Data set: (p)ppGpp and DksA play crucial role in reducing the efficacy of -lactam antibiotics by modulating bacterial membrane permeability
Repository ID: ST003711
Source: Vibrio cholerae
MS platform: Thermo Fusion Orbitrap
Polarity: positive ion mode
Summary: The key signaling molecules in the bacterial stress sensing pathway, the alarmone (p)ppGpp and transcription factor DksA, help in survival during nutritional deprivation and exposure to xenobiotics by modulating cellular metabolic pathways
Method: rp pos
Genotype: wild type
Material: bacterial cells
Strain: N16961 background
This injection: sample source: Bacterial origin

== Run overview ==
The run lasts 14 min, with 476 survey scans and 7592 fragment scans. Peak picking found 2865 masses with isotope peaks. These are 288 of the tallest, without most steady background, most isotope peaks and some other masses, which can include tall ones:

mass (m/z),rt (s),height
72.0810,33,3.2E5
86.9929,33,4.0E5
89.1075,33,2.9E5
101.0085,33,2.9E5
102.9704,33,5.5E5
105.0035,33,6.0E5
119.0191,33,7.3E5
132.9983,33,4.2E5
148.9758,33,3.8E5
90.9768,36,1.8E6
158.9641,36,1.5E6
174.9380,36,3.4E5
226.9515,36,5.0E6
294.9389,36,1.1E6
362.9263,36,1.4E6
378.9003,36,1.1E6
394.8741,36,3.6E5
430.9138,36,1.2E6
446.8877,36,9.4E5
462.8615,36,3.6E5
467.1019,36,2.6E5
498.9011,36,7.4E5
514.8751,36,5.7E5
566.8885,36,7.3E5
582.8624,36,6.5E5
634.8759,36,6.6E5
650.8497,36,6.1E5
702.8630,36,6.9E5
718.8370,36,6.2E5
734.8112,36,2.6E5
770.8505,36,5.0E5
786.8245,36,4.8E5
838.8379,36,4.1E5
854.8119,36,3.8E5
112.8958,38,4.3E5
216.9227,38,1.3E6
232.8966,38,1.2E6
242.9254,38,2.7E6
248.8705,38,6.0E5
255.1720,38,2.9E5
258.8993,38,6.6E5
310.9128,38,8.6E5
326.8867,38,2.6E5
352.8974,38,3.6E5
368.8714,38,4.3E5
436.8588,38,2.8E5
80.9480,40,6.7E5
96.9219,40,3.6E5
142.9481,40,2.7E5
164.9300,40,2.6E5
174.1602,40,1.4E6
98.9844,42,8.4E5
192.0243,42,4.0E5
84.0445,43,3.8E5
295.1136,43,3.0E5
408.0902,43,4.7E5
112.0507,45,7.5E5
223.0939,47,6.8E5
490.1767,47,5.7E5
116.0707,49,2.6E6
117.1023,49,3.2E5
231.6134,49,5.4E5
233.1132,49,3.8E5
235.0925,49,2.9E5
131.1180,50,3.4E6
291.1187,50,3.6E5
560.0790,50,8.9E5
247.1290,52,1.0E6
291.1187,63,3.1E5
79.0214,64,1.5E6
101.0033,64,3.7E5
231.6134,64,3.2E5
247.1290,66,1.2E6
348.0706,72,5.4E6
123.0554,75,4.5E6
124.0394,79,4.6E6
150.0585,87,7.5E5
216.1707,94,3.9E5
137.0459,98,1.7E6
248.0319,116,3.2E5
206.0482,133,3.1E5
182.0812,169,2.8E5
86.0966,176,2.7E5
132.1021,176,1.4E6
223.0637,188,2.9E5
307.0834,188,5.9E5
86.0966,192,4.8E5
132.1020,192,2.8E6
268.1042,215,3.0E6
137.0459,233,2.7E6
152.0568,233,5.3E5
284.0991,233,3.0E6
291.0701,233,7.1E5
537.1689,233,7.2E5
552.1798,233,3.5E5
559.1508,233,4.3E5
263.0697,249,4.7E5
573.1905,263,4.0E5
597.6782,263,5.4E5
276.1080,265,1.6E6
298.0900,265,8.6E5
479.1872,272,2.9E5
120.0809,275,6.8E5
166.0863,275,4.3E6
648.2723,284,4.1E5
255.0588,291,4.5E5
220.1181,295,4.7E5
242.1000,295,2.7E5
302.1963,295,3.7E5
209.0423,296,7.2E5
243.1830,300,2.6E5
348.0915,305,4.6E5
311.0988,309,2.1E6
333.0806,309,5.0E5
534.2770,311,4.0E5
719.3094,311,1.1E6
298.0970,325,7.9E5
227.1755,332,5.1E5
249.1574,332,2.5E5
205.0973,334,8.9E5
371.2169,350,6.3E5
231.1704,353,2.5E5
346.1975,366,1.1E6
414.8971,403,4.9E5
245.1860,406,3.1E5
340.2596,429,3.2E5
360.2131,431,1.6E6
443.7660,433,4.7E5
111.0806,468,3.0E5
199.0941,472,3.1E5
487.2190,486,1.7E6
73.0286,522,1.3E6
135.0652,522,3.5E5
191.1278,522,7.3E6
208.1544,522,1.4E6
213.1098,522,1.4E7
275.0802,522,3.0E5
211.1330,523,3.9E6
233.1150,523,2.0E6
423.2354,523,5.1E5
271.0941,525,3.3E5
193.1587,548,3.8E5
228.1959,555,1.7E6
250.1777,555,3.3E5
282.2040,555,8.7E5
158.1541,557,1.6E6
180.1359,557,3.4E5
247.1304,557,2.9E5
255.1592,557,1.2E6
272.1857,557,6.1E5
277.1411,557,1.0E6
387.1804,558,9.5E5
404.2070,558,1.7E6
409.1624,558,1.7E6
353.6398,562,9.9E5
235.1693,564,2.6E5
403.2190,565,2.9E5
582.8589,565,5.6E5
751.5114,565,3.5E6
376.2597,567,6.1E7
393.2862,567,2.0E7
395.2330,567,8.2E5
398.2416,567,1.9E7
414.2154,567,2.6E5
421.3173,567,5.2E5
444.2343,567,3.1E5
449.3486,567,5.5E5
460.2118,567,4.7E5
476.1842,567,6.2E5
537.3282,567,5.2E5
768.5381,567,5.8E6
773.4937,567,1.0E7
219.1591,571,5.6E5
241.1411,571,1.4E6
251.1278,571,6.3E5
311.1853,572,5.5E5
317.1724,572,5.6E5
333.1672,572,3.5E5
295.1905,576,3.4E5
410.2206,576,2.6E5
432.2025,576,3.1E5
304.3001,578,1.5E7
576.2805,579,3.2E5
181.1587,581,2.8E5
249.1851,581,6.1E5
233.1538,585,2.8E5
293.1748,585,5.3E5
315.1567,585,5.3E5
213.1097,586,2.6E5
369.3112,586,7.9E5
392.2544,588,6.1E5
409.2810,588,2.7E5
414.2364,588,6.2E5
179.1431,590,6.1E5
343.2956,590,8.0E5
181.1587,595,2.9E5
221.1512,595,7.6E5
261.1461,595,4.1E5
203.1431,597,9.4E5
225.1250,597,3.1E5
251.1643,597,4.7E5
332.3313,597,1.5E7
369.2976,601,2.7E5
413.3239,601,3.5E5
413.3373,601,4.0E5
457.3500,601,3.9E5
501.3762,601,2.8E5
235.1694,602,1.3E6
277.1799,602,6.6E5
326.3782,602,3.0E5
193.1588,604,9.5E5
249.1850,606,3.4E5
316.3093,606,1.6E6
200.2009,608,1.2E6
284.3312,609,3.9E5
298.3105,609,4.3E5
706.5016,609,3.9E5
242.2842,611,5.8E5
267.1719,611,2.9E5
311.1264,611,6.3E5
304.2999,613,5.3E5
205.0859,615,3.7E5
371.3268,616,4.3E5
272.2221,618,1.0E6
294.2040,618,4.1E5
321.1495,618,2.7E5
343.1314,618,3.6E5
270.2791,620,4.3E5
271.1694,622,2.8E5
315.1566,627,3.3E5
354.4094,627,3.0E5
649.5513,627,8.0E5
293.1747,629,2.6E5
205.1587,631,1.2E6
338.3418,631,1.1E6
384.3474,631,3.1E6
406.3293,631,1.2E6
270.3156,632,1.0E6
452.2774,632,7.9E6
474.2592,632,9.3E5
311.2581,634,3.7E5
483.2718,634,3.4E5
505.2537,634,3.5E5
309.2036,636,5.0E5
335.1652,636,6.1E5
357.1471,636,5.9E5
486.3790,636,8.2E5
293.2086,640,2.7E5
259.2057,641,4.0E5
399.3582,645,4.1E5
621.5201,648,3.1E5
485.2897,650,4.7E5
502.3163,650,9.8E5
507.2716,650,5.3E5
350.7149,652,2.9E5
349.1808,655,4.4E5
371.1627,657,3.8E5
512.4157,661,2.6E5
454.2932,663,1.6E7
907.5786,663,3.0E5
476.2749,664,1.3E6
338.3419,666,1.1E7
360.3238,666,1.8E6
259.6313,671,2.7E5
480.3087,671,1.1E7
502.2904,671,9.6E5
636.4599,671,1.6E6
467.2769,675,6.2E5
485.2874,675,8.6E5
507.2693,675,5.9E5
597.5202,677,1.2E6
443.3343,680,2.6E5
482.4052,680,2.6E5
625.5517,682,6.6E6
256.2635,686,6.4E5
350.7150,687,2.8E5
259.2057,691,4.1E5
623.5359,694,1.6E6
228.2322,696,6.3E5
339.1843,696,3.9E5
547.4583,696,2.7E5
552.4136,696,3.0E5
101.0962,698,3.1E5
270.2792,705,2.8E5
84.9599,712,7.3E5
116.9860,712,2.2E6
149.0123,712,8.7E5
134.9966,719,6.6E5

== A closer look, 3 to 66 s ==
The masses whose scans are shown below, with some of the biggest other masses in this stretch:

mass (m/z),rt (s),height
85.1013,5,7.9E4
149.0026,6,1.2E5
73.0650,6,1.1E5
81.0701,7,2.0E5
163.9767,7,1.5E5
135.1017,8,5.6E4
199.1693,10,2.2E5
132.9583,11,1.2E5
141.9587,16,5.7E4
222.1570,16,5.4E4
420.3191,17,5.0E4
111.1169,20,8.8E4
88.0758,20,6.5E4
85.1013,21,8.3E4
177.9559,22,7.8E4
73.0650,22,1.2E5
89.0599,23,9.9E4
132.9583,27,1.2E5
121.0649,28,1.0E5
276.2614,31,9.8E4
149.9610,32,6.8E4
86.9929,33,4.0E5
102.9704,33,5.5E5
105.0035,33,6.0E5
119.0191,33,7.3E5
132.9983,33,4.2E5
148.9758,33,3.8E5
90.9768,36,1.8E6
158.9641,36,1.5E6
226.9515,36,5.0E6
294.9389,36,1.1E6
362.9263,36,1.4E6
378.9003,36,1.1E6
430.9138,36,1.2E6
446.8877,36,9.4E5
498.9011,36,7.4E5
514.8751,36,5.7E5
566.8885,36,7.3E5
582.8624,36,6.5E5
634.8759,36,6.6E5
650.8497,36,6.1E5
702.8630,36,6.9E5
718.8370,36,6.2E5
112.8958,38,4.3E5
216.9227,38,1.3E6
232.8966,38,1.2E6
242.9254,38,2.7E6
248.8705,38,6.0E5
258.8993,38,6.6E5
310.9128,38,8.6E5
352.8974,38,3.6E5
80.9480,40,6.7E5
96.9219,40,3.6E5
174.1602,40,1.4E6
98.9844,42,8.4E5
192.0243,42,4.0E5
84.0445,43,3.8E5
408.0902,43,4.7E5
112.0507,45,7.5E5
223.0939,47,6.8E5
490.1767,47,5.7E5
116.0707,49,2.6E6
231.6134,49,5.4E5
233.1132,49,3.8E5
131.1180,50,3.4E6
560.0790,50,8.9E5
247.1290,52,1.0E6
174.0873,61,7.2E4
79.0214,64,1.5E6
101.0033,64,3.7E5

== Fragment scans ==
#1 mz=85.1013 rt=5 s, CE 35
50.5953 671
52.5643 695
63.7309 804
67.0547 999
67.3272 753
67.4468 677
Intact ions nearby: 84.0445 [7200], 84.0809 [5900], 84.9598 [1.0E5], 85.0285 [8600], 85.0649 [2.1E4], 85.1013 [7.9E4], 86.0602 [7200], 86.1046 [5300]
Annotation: Tentative composition C6H13+. This scan alone may not settle the call. Some main peaks are unassigned, so the spectrum may be mixed. The spectrum may be mixed.

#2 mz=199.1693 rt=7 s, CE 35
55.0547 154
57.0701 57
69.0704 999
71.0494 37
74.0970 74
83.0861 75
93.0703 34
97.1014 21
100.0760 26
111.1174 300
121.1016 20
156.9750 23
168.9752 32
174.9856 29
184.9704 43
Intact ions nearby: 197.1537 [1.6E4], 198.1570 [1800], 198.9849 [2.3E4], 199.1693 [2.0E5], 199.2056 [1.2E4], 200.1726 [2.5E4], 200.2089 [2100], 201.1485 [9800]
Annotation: Ion C12H23O2+, likely [M+H]+ of C12H22O2; structure open.
Assigned peaks: m/z 111.1174 C8H15+ | m/z 83.0861 C6H11+ | m/z 69.0704 C5H9+ | m/z 57.0701 C4H9+ | m/z 55.0547 C4H7+

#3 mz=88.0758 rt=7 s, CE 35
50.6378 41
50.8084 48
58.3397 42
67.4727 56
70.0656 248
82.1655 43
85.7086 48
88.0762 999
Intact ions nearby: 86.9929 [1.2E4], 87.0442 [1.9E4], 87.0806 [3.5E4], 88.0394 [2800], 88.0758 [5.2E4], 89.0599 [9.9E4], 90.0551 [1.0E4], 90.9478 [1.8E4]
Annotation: The ion is C4H10NO+. This scan alone may not settle the call.

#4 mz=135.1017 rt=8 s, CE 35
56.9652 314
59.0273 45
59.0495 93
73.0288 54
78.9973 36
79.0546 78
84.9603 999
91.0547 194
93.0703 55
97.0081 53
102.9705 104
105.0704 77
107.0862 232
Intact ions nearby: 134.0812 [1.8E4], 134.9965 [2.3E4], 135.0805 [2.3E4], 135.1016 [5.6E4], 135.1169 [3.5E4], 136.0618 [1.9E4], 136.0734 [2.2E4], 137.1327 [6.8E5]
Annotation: Tentative composition C6H15O3+. Some main peaks are unassigned, so the spectrum may be mixed. The spectrum may be mixed.

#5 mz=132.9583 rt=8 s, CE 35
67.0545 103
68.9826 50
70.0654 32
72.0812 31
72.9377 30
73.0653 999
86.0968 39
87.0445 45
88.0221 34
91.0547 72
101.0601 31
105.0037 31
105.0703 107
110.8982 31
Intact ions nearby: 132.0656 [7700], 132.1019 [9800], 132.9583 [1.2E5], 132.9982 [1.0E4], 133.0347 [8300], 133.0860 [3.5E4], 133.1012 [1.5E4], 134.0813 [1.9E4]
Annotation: No confident formula. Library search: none.

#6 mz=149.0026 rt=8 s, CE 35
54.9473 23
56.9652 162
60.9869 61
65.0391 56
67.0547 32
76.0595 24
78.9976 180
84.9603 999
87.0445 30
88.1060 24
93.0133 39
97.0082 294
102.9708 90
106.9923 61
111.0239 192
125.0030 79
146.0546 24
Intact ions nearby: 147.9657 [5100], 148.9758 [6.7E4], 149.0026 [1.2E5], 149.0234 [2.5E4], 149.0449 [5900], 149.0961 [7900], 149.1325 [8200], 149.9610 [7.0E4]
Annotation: Likely calcium adduct ion: CaC5H5N2O+. The spectrum may be mixed.

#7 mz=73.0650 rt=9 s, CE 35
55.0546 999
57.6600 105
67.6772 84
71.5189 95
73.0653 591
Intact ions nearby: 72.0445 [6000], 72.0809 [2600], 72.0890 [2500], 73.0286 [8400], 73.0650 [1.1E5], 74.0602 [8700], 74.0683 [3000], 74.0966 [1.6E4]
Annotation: The ion is C4H9O+. This scan alone may not settle the call.
Assigned peaks: m/z 73.0653 C4H9O+ (precursor) | m/z 55.0546 C4H7+
Chance of each structure for C4H8O [M+H]+: 2-methylpropanal, CC(C)C=O 0.13 | Butanone, CCC(C)=O 0.07 | Butanal, CCCC=O 0.03 | something else 0.77

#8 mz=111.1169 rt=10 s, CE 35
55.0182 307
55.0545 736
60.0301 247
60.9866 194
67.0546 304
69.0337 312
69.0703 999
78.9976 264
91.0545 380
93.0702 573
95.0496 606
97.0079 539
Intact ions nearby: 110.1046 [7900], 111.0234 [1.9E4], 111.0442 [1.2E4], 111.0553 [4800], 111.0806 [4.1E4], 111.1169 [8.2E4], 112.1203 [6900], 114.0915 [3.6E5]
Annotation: The ion is C8H15+.

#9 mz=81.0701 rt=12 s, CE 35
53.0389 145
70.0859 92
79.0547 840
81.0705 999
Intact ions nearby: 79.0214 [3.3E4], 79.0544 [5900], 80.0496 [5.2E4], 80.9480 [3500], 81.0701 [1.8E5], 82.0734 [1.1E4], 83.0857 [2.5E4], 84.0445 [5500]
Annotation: The ion is C6H9+.

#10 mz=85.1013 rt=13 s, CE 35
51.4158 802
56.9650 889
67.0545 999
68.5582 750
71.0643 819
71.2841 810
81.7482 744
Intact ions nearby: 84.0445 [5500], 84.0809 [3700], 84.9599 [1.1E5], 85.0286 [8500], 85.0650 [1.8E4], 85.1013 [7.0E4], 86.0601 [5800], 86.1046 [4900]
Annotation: Tentative composition C6H13+. Some main peaks are unassigned, so the spectrum may be mixed. The spectrum may be mixed.

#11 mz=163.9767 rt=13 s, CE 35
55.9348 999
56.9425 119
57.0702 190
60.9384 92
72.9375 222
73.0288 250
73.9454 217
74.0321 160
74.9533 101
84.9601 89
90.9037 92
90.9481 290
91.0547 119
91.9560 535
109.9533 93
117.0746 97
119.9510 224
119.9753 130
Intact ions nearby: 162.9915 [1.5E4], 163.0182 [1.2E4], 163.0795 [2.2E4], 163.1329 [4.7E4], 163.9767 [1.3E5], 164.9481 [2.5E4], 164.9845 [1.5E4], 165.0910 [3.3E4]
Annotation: Likely inorganic or metal-containing ion.

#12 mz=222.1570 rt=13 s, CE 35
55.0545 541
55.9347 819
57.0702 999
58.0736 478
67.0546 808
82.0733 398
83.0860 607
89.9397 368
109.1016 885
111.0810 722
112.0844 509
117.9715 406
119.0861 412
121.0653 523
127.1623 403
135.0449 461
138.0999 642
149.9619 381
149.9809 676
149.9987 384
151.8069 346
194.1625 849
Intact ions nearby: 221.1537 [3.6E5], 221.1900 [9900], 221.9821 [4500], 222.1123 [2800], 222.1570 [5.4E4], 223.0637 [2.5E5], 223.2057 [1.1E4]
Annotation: The ion is C14H21O2+. The selected precursor is its M+1 isotope peak.

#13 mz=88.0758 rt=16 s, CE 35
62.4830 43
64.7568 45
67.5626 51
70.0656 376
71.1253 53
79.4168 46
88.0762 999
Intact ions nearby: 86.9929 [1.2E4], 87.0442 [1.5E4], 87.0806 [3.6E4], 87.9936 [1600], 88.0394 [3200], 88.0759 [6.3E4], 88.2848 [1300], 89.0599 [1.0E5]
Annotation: Ion C4H10NO+, likely [M+H]+ of C4H9NO; structure open. This scan alone may not settle the call.
Assigned peaks: m/z 88.0762 C4H10NO+ (precursor) | m/z 70.0656 C4H8N+
Chance of each structure for C4H9NO [M+H]+: 2-(1-Aziridinyl)ethanol, OCCN1CC1 0.24 | (1-methylaziridin-2-yl)methanol, CN1CC1CO 0.04 | 1-(methylamino)prop-2-en-1-ol, C=CC(O)NC 0.03 | something else 0.69

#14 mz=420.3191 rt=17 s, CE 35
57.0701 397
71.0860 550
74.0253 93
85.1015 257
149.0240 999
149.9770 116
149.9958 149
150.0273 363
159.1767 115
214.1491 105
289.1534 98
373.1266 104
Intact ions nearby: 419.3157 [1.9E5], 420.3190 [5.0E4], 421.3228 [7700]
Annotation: Tentatively Diisononyl phthalate, CC(C)CCCCCCOC(=O)c1ccccc1C(=O)OCCCCCCC(C)C or a related isomer (C26H42O4, [M+H]+). Likely class: Benzene and substituted derivatives. The selected precursor is its M+1 isotope peak.

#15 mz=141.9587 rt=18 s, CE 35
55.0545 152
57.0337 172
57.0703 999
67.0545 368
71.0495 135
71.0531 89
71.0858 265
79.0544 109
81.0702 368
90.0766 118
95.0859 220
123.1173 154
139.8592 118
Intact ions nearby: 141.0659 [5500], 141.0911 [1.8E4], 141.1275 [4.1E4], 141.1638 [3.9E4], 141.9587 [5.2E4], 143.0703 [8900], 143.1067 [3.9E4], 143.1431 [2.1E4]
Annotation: No confident formula. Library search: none.

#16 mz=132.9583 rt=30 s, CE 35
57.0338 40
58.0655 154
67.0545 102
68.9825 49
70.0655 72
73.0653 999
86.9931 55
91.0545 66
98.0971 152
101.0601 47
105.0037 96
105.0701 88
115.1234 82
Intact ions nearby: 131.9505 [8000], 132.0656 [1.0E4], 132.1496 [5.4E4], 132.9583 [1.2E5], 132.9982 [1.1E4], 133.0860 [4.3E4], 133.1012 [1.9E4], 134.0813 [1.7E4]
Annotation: No confident formula. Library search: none.

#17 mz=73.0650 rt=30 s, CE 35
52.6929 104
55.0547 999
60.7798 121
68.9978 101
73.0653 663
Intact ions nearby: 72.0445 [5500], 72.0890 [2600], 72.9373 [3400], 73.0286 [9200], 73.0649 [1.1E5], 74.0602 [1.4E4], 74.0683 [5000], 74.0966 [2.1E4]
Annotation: The ion is C4H9O+. This scan alone may not settle the call.
Assigned peaks: m/z 73.0653 C4H9O+ (precursor) | m/z 55.0547 C4H7+
Chance of each structure for C4H8O [M+H]+: 2-methylpropanal, CC(C)C=O 0.14 | Butanone, CCC(C)=O 0.08 | Butanal, CCCC=O 0.03 | something else 0.75

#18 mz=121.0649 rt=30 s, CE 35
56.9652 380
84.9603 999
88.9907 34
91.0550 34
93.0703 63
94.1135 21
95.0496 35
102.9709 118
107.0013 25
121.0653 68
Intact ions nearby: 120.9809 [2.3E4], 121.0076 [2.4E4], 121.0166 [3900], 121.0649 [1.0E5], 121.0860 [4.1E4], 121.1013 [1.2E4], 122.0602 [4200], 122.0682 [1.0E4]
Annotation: The ion is C8H9O+. May be an in-source fragment. Some main peaks are unassigned, so the spectrum may be mixed. The spectrum may be mixed.

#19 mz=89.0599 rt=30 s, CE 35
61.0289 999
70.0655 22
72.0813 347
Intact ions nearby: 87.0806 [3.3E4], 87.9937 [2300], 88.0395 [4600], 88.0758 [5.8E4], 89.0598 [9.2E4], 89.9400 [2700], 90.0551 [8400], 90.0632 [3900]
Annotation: Ion C4H9O2+, likely [M+H]+ of C4H8O2; structure open.
Assigned peaks: m/z 61.0289 C2H5O2+
Chance of each structure for C4H8O2 [M+H]+: Ethyl acetate, CCOC(C)=O 0.11 | 2-methoxy-3-methyloxirane, COC1OC1C 0.05 | 2-methyloxetan-2-ol, CC1(O)CCO1 0.04 | something else 0.80

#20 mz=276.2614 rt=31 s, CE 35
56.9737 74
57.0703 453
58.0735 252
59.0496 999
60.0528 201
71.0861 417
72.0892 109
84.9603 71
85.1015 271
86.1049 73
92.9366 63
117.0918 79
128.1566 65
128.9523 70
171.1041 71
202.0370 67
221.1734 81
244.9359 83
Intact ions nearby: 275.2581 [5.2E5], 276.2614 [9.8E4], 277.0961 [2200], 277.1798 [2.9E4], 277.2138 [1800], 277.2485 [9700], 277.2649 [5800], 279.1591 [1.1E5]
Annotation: Ion C16H35O3+, likely [M+H]+ of C16H34O3; structure open. The selected precursor is its M+1 isotope peak.

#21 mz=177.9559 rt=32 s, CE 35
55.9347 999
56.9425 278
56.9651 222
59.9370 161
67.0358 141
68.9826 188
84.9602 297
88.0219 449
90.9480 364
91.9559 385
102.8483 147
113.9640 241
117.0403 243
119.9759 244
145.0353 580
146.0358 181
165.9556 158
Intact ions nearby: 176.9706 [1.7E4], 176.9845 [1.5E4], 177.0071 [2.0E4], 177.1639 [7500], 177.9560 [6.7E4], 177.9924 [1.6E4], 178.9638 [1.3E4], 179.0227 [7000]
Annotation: Likely inorganic or metal-containing ion.

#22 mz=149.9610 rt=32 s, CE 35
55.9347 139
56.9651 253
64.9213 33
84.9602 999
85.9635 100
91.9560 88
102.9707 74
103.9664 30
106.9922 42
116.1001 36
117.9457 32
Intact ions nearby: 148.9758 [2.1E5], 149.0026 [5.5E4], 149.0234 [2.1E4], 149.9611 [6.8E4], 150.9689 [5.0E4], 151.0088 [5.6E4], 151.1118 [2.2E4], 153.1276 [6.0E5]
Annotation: Likely inorganic or metal-containing ion.

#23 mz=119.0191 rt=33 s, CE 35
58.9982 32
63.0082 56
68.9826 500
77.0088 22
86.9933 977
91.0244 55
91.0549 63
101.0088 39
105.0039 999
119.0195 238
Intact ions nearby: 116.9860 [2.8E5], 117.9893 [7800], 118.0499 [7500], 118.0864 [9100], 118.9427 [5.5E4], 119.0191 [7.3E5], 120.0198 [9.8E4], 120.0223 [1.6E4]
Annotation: Likely magnesium adduct ion: MgC2H7O4+.

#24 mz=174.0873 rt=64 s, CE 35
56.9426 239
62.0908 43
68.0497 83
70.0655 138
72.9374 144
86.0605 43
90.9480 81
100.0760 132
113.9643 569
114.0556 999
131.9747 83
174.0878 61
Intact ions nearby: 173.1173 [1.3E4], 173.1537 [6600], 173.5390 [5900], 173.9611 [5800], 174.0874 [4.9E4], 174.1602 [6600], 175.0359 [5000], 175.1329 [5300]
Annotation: Tentative composition C6H12N3O3+. The call may need more than this one scan.
Assigned peaks: m/z 174.0878 C6H12N3O3+ (precursor) | m/z 114.0556 C5H8NO2+ | m/z 100.0760 C5H10NO+ | m/z 86.0605 C4H8NO+ | m/z 70.0655 C4H8N+ | m/z 68.0497 C4H6N+
Chance of each structure for C6H11N3O3 [M+H]+: 2-oxoarginine, N=C(N)NCCCC(=O)C(=O)O 0.16 | 5-(hydrazinylmethylideneamino)-2-oxopentanoic acid, NN=CNCCCC(=O)C(=O)O 0.04 | something else 0.80

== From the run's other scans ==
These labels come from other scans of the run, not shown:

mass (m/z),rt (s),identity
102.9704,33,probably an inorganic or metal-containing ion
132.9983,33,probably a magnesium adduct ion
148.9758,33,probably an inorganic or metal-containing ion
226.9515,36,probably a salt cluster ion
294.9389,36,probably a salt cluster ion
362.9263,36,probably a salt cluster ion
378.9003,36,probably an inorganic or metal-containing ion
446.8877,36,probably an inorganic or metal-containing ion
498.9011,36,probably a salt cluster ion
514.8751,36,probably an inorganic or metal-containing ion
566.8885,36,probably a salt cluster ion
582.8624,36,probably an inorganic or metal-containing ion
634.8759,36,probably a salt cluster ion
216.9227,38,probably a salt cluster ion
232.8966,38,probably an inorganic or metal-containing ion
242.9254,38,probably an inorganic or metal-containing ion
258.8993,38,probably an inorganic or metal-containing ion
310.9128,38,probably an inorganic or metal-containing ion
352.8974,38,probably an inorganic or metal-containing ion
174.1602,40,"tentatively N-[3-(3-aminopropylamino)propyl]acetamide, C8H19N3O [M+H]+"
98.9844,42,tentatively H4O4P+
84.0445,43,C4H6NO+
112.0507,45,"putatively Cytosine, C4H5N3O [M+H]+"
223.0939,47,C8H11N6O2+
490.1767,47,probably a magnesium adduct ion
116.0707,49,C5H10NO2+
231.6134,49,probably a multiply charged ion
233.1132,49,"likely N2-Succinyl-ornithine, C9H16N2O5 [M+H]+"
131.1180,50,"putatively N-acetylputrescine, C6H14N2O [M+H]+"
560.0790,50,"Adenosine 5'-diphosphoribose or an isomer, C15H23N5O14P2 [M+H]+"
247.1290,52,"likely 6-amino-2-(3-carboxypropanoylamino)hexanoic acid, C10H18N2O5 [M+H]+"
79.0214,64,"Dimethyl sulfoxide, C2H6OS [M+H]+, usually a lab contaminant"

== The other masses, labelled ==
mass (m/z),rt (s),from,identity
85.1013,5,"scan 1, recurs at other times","tentatively C6H13+ (the spectrum may be mixed) (perhaps background, or a peak's tail)"
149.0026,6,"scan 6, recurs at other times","probably a calcium adduct ion (perhaps background, or a peak's tail)"
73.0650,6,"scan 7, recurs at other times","probably C4H9O+ (perhaps background, or a peak's tail)"
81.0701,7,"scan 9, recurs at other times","probably C6H9+ (perhaps background, or a peak's tail)"
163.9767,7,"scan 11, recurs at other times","probably an inorganic or metal-containing ion (perhaps background, or a peak's tail)"
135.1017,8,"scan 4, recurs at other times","tentatively C6H15O3+ (the spectrum may be mixed) (perhaps background, or a peak's tail)"
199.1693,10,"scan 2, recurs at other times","probably C12H22O2 [M+H]+ (perhaps background, or a peak's tail)"
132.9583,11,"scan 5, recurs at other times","unlabelled (perhaps background, or a peak's tail)"
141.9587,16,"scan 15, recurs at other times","unlabelled (perhaps background, or a peak's tail)"
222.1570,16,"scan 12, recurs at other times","perhaps an isotope peak of C14H21O2+ (perhaps background, or a peak's tail)"
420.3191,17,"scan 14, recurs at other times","perhaps an isotope peak of C26H43O4+ (perhaps background, or a peak's tail)"
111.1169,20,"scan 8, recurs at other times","probably C8H15+ (perhaps background, or a peak's tail)"
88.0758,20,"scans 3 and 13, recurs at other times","probably C4H9NO [M+H]+ (perhaps background, or a peak's tail)"
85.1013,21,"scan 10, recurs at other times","tentatively C6H13+ (the spectrum may be mixed) (perhaps background, or a peak's tail)"
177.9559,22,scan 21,probably an inorganic or metal-containing ion
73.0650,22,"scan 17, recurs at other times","probably C4H9O+ (perhaps background, or a peak's tail)"
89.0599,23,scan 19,probably C4H8O2 [M+H]+
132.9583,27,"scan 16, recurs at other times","unlabelled (perhaps background, or a peak's tail)"
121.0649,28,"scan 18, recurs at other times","probably C8H9O+ (the spectrum may be mixed) (perhaps background, or a peak's tail)"
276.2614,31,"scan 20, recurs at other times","perhaps an isotope peak of C16H35O3+ (perhaps background, or a peak's tail)"
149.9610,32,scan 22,probably an inorganic or metal-containing ion
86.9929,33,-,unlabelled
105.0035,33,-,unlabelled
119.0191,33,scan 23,probably a magnesium adduct ion
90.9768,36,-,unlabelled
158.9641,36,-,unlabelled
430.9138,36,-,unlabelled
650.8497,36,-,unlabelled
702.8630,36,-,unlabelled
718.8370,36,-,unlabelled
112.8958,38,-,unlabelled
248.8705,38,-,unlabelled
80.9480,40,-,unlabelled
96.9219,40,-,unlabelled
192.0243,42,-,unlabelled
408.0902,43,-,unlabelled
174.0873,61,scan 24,tentatively C6H12N3O3+
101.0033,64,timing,"probably [M+Na]+ of the molecule that gives 79.0214 (Dimethyl sulfoxide), usually a lab contaminant"

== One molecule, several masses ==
- At 64 s, 2 masses probably come from one molecule, Dimethyl sulfoxide (C2H6OS), usually a lab contaminant: 79.0214 [M+H]+ and 101.0033 [M+Na]+.